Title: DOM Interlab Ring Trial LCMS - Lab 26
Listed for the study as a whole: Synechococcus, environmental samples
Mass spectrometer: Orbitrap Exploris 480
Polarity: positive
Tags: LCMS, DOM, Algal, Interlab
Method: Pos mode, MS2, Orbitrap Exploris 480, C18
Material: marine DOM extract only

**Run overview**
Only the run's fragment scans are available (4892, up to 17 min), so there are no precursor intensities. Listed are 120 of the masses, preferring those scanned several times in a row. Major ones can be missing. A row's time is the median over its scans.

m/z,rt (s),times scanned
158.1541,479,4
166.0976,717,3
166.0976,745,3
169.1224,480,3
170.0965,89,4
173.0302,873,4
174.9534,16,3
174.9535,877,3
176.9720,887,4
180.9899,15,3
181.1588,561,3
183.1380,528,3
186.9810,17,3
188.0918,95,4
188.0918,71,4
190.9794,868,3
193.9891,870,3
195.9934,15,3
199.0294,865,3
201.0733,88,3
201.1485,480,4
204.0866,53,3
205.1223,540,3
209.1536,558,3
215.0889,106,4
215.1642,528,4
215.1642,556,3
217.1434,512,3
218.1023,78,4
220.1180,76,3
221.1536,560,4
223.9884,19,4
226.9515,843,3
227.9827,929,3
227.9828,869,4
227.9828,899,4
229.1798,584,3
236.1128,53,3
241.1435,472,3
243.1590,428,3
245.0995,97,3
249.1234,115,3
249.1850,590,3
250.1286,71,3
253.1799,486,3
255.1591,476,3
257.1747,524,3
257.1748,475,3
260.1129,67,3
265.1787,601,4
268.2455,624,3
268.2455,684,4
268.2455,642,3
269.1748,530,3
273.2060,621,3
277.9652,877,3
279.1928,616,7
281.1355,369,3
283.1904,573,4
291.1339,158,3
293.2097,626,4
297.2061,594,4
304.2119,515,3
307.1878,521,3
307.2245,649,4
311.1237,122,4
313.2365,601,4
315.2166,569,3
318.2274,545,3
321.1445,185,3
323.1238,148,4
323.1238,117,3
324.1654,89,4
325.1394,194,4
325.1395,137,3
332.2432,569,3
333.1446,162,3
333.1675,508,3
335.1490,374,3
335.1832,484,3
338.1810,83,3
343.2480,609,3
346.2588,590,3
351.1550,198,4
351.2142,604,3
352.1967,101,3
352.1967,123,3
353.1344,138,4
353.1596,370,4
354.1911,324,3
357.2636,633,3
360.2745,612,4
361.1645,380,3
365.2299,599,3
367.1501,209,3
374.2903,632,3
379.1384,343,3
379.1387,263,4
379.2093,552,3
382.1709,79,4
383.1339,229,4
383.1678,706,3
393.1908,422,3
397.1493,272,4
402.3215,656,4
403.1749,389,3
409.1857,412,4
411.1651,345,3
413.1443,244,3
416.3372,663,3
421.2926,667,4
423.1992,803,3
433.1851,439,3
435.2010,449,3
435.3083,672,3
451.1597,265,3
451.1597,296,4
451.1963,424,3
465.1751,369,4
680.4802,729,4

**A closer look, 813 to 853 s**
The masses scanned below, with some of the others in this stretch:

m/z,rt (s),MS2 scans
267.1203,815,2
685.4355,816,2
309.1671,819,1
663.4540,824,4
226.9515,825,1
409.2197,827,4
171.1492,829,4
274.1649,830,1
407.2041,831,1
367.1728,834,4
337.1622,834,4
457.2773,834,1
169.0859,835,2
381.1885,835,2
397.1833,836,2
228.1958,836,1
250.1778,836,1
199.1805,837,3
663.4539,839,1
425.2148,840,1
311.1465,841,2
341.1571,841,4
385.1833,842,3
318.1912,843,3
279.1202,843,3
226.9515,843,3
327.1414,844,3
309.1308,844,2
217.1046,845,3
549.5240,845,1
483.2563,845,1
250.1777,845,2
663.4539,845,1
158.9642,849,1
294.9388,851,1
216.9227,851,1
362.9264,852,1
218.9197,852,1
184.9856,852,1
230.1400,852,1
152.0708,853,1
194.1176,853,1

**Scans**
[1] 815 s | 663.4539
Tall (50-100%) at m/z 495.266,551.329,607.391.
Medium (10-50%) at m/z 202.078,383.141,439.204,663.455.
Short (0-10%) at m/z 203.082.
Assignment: Level 2: Tris(2,4-di-tert-butylphenyl)phosphate | C42H63O4P | [M+H]+ | CC(C)(C)c1ccc(OP(=O)(Oc2ccc(C(C)(C)C)cc2C(C)(C)C)Oc2ccc(C(C)(C)C)cc2C(C)(C)C)c(C(C)(C)C)c1.
Peaks: 383.141: C22H24O4P+; 439.204: C26H32O4P+; 495.266: C30H40O4P+ loss of C12H24; 551.329: C34H48O4P+ loss of C8H16; 607.391: C38H56O4P+ loss of C4H8; 663.455: C42H64O4P+ (precursor)

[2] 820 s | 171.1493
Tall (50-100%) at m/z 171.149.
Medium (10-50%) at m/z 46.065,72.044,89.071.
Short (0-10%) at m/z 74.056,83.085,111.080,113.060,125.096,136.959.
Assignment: Ion C9H19N2O+, likely [M+H]+ of C9H18N2O; structure open.
Candidates for C9H18N2O [M+H]+, with the chance of each: 3-Cyclohexyl-1,1-dimethylurea, CN(C)C(=O)NC1CCCCC1 (43%); none of these (57%)
Peaks: 46.065: C2H8N+ loss of C7H11NO; 72.044: C3H6NO+ loss of C6H13N; 83.085: C6H11+ loss of C3H8N2O; 89.071: C3H9N2O+ loss of C6H10; 111.080: C7H11O+ loss of C2H8N2; 125.096: C8H13O+ loss of CH6N2; 171.149: C9H19N2O+ (precursor)

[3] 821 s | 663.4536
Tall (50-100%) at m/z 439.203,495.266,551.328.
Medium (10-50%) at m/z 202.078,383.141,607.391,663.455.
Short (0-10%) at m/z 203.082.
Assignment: Level 2: Tris(2,4-di-tert-butylphenyl)phosphate | C42H63O4P | [M+H]+ | C(C)(C)(C)c1cc(C(C)(C)C)ccc1OP(=O)(Oc1ccc(C(C)(C)C)cc1C(C)(C)C)Oc1ccc(C(C)(C)C)cc1C(C)(C)C No standard was run, so an isomer is possible.
Peaks: 383.141: C22H24O4P+; 439.203: C26H32O4P+; 495.266: C30H40O4P+ loss of C12H24; 551.328: C34H48O4P+ loss of C8H16; 607.391: C38H56O4P+ loss of C4H8; 663.455: C42H64O4P+ (precursor)

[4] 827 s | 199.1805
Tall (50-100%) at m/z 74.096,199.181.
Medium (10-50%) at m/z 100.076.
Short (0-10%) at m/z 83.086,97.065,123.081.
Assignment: Ion C11H23N2O+, likely [M+H]+ of C11H22N2O; structure open.
Candidates for C11H22N2O [M+H]+, with the chance of each: 3-cyclohexyl-1,1-diethylurea, CCN(CC)C(=O)NC1CCCCC1 (25%); 3-(cyclopentylmethyl)-1,1-diethylurea, CCN(CC)C(=O)NCC1CCCC1 (6%); none of these (69%)
Peaks: 74.096: C4H12N+ loss of C7H11NO; 83.086: C6H11+ loss of C5H12N2O; 97.065: C6H9O+ loss of C5H14N2; 100.076: C5H10NO+ loss of C6H13N; 199.181: C11H23N2O+ (precursor)

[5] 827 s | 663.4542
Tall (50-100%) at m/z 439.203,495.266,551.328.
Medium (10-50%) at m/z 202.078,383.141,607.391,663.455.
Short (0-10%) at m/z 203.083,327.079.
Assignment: Level 3: C42H63O4P | [M+H]+ | Tris(2,4-di-tert-butylphenyl)phosphate or isomer | CC(C)(C)c1cc(C(C)(C)C)ccc1OP(=O)(Oc1ccc(C(C)(C)C)cc1C(C)(C)C)Oc1ccc(C(C)(C)C)cc1C(C)(C)C.
Peaks: 383.141: C22H24O4P+; 439.203: C26H32O4P+; 495.266: C30H40O4P+ loss of C12H24; 551.328: C34H48O4P+ loss of C8H16; 607.391: C38H56O4P+ loss of C4H8; 663.455: C42H64O4P+ (precursor)

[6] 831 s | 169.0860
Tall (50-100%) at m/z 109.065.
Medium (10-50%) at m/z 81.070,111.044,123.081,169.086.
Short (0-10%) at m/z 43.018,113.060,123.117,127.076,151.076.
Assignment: Ion C9H13O3+, likely [M+H]+ of C9H12O3; structure open.
Candidates for C9H12O3 [M+H]+, with the chance of each: 3-methyl-2-(3-oxobutyl)-2H-furan-5-one, CC(=O)CCC1OC(=O)C=C1C (27%); 3,5-dimethyl-5-(2-oxopropyl)furan-2-one, CC(=O)CC1(C)C=C(C)C(=O)O1 (14%); CC(=O)CCC1=C(C)COC1=O (in silico) (5%); none of these (54%)
Peaks: 43.018: C2H3O+ loss of C7H10O2; 81.070: C6H9+ loss of C3H4O3; 109.065: C7H9O+ loss of C2H4O2; 111.044: C6H7O2+ loss of C3H6O; 113.060: C6H9O2+ loss of C3H4O; 123.081: C8H11O+ loss of CH2O2; 127.076: C7H11O2+ loss of C2H2O; 151.076: C9H11O2+ loss of H2O; 169.086: C9H13O3+ (precursor)

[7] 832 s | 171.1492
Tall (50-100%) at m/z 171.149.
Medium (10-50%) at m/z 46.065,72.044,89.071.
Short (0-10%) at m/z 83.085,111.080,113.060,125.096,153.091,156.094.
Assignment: Ion C9H19N2O+, likely [M+H]+ of C9H18N2O; structure open.
Candidates for C9H18N2O [M+H]+, with the chance of each: 3-Cyclohexyl-1,1-dimethylurea, CN(C)C(=O)NC1CCCCC1 (43%); none of these (57%)
Peaks: 46.065: C2H8N+ loss of C7H11NO; 72.044: C3H6NO+ loss of C6H13N; 83.085: C6H11+ loss of C3H8N2O; 89.071: C3H9N2O+ loss of C6H10; 111.080: C7H11O+ loss of C2H8N2; 125.096: C8H13O+ loss of CH6N2; 171.149: C9H19N2O+ (precursor)

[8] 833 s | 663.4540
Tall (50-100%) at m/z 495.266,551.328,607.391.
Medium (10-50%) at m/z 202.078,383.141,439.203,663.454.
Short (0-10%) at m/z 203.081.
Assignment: Tentative: Tris(2,4-di-tert-butylphenyl)phosphate (C42H63O4P, [M+H]+), CC(C)(C)c1ccc(OP(=O)(Oc2ccc(C(C)(C)C)cc2C(C)(C)C)Oc2ccc(C(C)(C)C)cc2C(C)(C)C)c(C(C)(C)C)c1, or a close isomer.
Peaks: 383.141: C22H24O4P+; 439.203: C26H32O4P+; 495.266: C30H40O4P+ loss of C12H24; 551.328: C34H48O4P+ loss of C8H16; 607.391: C38H56O4P+ loss of C4H8; 663.454: C42H64O4P+ (precursor)

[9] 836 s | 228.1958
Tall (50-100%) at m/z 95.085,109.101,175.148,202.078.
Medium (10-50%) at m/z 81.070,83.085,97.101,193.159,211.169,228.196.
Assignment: Composition C13H26NO2+; not identified further.
Peaks: 81.070: C6H9+ loss of C7H17NO2; 83.085: C6H11+ loss of C7H15NO2; 95.085: C7H11+ loss of C6H15NO2; 97.101: C7H13+ loss of C6H13NO2; 109.101: C8H13+ loss of C5H13NO2; 175.148: C13H19+ loss of 2 H2O + NH3; 193.159: C13H21O+ loss of H2O + NH3; 211.169: C13H23O2+ loss of NH3; 228.196: C13H26NO2+ (precursor)

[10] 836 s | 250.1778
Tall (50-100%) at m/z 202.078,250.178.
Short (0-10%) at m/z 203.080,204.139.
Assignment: Composition C13H25NNaO2+; not identified further. This ion alone may not settle the call.

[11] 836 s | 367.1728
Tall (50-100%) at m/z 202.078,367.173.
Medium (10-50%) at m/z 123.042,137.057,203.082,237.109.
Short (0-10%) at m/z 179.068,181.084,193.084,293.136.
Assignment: Tentative composition C17H28NaO7+. A better scan would help confirm this.

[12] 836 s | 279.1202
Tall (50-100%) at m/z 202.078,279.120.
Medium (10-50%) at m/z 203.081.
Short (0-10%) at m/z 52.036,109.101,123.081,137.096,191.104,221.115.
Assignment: Composition C13H20NaO5+; not identified further. This ion alone may not settle the call.

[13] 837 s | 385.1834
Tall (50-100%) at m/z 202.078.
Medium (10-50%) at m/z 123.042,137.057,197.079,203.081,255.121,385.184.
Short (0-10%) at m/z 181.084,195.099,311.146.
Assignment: Tentative composition C17H30NaO8+.

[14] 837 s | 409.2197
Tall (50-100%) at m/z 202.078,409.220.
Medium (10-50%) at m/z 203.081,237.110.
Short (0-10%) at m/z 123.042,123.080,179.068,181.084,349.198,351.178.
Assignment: Tentative composition C20H34NaO7+. A better scan would help confirm this.

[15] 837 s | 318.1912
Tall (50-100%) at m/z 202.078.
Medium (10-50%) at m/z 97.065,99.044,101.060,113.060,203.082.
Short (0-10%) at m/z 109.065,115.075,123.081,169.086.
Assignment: Tentative composition C15H28NO6+. This spectrum alone may not be enough to confirm it. Much of the strong signal is not assigned to this ion.

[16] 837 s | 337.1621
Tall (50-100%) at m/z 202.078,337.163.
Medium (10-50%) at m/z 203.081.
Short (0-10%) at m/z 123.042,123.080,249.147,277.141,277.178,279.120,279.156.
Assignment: Tentative composition C16H26NaO6+.

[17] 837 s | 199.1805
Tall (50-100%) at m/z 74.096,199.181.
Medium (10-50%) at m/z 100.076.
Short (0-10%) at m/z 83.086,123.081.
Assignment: Ion C11H23N2O+, likely [M+H]+ of C11H22N2O; structure open.
Candidates for C11H22N2O [M+H]+, with the chance of each: 3-cyclohexyl-1,1-diethylurea, CCN(CC)C(=O)NC1CCCCC1 (25%); 3-(cyclopentylmethyl)-1,1-diethylurea, CCN(CC)C(=O)NCC1CCCC1 (6%); none of these (69%)
Peaks: 74.096: C4H12N+ loss of C7H11NO; 83.086: C6H11+ loss of C5H12N2O; 100.076: C5H10NO+ loss of C6H13N; 199.181: C11H23N2O+ (precursor)

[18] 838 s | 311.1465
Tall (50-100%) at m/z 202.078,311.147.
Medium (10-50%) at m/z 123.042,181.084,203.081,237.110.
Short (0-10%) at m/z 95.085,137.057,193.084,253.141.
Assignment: Tentative composition C14H24NaO6+.

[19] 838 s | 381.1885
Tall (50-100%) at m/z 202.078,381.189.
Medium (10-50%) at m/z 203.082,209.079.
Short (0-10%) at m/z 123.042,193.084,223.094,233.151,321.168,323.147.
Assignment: Ion C18H30NaO7+, likely [M+Na]+ of C18H30O7; structure open.

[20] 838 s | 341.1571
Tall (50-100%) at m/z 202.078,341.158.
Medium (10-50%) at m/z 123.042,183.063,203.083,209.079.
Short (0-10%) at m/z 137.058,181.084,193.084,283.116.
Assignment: Tentative composition C15H26NaO7+. A better scan would help confirm this.

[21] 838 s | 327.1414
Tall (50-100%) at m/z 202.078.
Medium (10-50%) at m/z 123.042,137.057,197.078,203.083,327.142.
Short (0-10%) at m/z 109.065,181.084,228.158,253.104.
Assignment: Tentative composition C14H24NaO7+.

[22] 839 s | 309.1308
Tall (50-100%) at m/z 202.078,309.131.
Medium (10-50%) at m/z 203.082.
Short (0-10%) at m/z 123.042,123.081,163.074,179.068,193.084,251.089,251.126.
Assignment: Tentative composition C14H22NaO6+.

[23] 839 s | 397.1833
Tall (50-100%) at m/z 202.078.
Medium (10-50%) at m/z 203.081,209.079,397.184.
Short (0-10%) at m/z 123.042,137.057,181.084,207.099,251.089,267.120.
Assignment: Tentative composition C18H30NaO8+.
Peaks: 123.042: C5H8NaO2+; 137.057: C6H10NaO2+; 181.084: C8H14NaO3+; 207.099: C10H16NaO3+ loss of C8H14O5; 209.079: C9H14NaO4+ loss of C9H16O4; 251.089: C11H16NaO5+ loss of C7H14O3; 267.120: C12H20NaO5+ loss of C6H10O3; 397.184: C18H30NaO8+ (precursor)

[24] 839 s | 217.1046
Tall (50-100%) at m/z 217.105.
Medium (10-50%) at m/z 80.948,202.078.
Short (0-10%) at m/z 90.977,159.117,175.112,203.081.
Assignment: Likely inorganic or metal-containing ion. A better scan would help confirm this.

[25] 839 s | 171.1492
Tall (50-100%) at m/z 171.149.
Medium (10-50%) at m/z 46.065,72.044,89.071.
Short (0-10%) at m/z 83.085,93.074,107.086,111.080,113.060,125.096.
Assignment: Ion C9H19N2O+, likely [M+H]+ of C9H18N2O; structure open.
Candidates for C9H18N2O [M+H]+, with the chance of each: 3-Cyclohexyl-1,1-dimethylurea, CN(C)C(=O)NC1CCCCC1 (43%); none of these (57%)
Peaks: 46.065: C2H8N+ loss of C7H11NO; 72.044: C3H6NO+ loss of C6H13N; 83.085: C6H11+ loss of C3H8N2O; 89.071: C3H9N2O+ loss of C6H10; 107.086: C8H11+; 111.080: C7H11O+ loss of C2H8N2; 125.096: C8H13O+ loss of CH6N2; 171.149: C9H19N2O+ (precursor)

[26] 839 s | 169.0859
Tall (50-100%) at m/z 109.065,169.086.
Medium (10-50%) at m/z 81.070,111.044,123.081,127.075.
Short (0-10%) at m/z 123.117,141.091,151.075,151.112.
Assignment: Ion C9H13O3+, likely [M+H]+ of C9H12O3; structure open.
Candidates for C9H12O3 [M+H]+, with the chance of each: 3-methyl-2-(3-oxobutyl)-2H-furan-5-one, CC(=O)CCC1OC(=O)C=C1C (11%); 3,5-dimethyl-5-(2-oxopropyl)furan-2-one, CC(=O)CC1(C)C=C(C)C(=O)O1 (4%); 8-oxaspiro[4.5]decane-7,9-dione, O=C1CC2(CCCC2)CC(=O)O1 (3%); none of these (82%)
Peaks: 81.070: C6H9+ loss of C3H4O3; 109.065: C7H9O+ loss of C2H4O2; 111.044: C6H7O2+ loss of C3H6O; 123.081: C8H11O+ loss of CH2O2; 127.075: C7H11O2+ loss of C2H2O; 141.091: C8H13O2+ loss of CO; 151.075: C9H11O2+ loss of H2O; 169.086: C9H13O3+ (precursor)

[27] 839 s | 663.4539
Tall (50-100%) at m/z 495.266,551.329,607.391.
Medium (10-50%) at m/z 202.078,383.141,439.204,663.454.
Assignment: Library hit: Tris(2,4-di-tert-butylphenyl)phosphate; C42H63O4P; [M+H]+; CC(C)(C)c1ccc(OP(=O)(Oc2ccc(C(C)(C)C)cc2C(C)(C)C)Oc2ccc(C(C)(C)C)cc2C(C)(C)C)c(C(C)(C)C)c1.
Peaks: 383.141: C22H24O4P+; 439.204: C26H32O4P+; 495.266: C30H40O4P+ loss of C12H24; 551.329: C34H48O4P+ loss of C8H16; 607.391: C38H56O4P+ loss of C4H8; 663.454: C42H64O4P+ (precursor)

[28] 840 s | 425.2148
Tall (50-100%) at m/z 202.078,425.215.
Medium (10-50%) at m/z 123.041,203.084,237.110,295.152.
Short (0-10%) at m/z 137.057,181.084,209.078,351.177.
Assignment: Ion C20H34NaO8+, likely [M+Na]+ of C20H34O8; structure open.
Peaks: 123.041: C5H8NaO2+; 137.057: C6H10NaO2+; 181.084: C8H14NaO3+; 209.078: C9H14NaO4+; 237.110: C11H18NaO4+ loss of C9H16O4; 295.152: C14H24NaO5+ loss of C6H10O3; 351.177: C17H28NaO6+ loss of C3H6O2; 425.215: C20H34NaO8+ (precursor)

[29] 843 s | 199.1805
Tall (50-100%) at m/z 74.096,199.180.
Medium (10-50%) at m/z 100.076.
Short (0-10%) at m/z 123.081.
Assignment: Ion C11H23N2O+, likely [M+H]+ of C11H22N2O; structure open. Likely class: Organic carbonic acids and derivatives.
Candidates for C11H22N2O [M+H]+, with the chance of each: 3-cyclohexyl-1,1-diethylurea, CCN(CC)C(=O)NC1CCCCC1 (20%); none of these (80%)
Peaks: 74.096: C4H12N+ loss of C7H11NO; 100.076: C5H10NO+ loss of C6H13N; 199.180: C11H23N2O+ (precursor)

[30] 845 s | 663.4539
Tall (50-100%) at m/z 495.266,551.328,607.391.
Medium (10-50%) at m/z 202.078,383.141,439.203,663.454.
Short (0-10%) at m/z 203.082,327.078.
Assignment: Level 2: Tris(2,4-di-tert-butylphenyl)phosphate | C42H63O4P | [M+H]+ | CC(C)(C)c1ccc(OP(=O)(Oc2ccc(C(C)(C)C)cc2C(C)(C)C)Oc2ccc(C(C)(C)C)cc2C(C)(C)C)c(C(C)(C)C)c1.
Peaks: 383.141: C22H24O4P+; 439.203: C26H32O4P+; 495.266: C30H40O4P+ loss of C12H24; 551.328: C34H48O4P+ loss of C8H16; 607.391: C38H56O4P+ loss of C4H8; 663.454: C42H64O4P+ (precursor)

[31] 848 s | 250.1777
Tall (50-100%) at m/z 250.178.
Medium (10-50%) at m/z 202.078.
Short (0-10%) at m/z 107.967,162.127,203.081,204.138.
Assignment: Composition C13H25NNaO2+; not identified further. This ion alone may not settle the call.

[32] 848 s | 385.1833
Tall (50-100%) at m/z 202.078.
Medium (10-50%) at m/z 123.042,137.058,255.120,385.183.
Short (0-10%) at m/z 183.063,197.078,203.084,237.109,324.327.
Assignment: Tentative composition C17H30NaO8+.

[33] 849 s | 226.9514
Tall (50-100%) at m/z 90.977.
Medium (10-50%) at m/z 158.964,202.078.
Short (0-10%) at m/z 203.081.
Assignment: Likely salt cluster ion.

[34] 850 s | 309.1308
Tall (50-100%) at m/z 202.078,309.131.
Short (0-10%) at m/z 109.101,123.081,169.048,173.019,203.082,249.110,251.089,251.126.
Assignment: Tentative composition C14H22NaO6+.

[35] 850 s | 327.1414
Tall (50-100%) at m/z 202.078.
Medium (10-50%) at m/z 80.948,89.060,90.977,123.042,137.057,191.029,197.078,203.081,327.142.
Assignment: Tentative composition C14H24NaO7+.

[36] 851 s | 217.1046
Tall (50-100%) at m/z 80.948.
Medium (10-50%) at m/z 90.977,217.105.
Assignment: Likely inorganic or metal-containing ion.

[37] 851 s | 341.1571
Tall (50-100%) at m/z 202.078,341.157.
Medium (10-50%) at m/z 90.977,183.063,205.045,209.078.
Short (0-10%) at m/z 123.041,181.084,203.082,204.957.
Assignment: Tentative composition C15H26NaO7+. A better scan would help confirm this.

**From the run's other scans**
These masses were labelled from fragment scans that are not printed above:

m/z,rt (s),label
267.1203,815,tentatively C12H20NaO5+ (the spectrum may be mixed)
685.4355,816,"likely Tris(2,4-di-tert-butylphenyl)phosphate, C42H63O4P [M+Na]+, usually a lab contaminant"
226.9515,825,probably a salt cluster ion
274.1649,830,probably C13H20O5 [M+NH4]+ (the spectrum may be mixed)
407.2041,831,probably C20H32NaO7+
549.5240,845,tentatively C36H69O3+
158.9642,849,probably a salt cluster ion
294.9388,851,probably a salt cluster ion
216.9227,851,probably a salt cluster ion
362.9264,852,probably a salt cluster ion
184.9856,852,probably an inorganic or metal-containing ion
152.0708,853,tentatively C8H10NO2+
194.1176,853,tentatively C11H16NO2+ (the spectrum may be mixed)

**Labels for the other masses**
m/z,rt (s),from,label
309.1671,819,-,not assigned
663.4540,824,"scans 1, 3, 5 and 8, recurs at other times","putatively Tris(2,4-di-tert-butylphenyl)phosphate, C42H63O4P [M+H]+, usually a lab contaminant (perhaps background, or a peak's tail)"
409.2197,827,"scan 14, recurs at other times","tentatively C20H34NaO7+ (perhaps background, or a peak's tail)"
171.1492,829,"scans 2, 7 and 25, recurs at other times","probably C9H18N2O [M+H]+ (perhaps background, or a peak's tail)"
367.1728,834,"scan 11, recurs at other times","tentatively C17H28NaO7+ (perhaps background, or a peak's tail)"
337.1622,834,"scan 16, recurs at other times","tentatively C16H26NaO6+ (perhaps background, or a peak's tail)"
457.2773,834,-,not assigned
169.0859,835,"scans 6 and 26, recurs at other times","probably C9H12O3 [M+H]+ (perhaps background, or a peak's tail)"
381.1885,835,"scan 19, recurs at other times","probably C18H30O7 [M+Na]+ (perhaps background, or a peak's tail)"
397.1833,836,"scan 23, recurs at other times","tentatively C18H30NaO8+ (perhaps background, or a peak's tail)"
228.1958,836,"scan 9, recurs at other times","C13H26NO2+ (perhaps background, or a peak's tail)"
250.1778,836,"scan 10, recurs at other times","probably C13H25NNaO2+ (perhaps background, or a peak's tail)"
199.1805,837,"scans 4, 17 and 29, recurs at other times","probably C11H22N2O [M+H]+ (perhaps background, or a peak's tail)"
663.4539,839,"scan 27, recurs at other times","putatively Tris(2,4-di-tert-butylphenyl)phosphate, C42H63O4P [M+H]+, usually a lab contaminant (perhaps background, or a peak's tail)"
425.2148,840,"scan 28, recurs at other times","probably C20H34O8 [M+Na]+ (perhaps background, or a peak's tail)"
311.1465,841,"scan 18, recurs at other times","tentatively C14H24NaO6+ (perhaps background, or a peak's tail)"
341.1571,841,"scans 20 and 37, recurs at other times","tentatively C15H26NaO7+ (perhaps background, or a peak's tail)"
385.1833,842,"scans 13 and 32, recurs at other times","tentatively C17H30NaO8+ (perhaps background, or a peak's tail)"
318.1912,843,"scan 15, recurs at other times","tentatively C15H28NO6+ (the spectrum may be mixed) (perhaps background, or a peak's tail)"
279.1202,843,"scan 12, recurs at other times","probably C13H20NaO5+ (perhaps background, or a peak's tail)"
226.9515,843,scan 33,probably a salt cluster ion
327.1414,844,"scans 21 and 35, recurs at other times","tentatively C14H24NaO7+ (perhaps background, or a peak's tail)"
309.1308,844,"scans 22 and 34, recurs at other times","tentatively C14H22NaO6+ (perhaps background, or a peak's tail)"
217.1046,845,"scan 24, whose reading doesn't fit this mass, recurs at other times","not assigned (perhaps background, or a peak's tail)"
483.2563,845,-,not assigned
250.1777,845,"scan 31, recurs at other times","probably C13H25NNaO2+ (perhaps background, or a peak's tail)"
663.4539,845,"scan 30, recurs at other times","putatively Tris(2,4-di-tert-butylphenyl)phosphate, C42H63O4P [M+H]+, usually a lab contaminant (perhaps background, or a peak's tail)"
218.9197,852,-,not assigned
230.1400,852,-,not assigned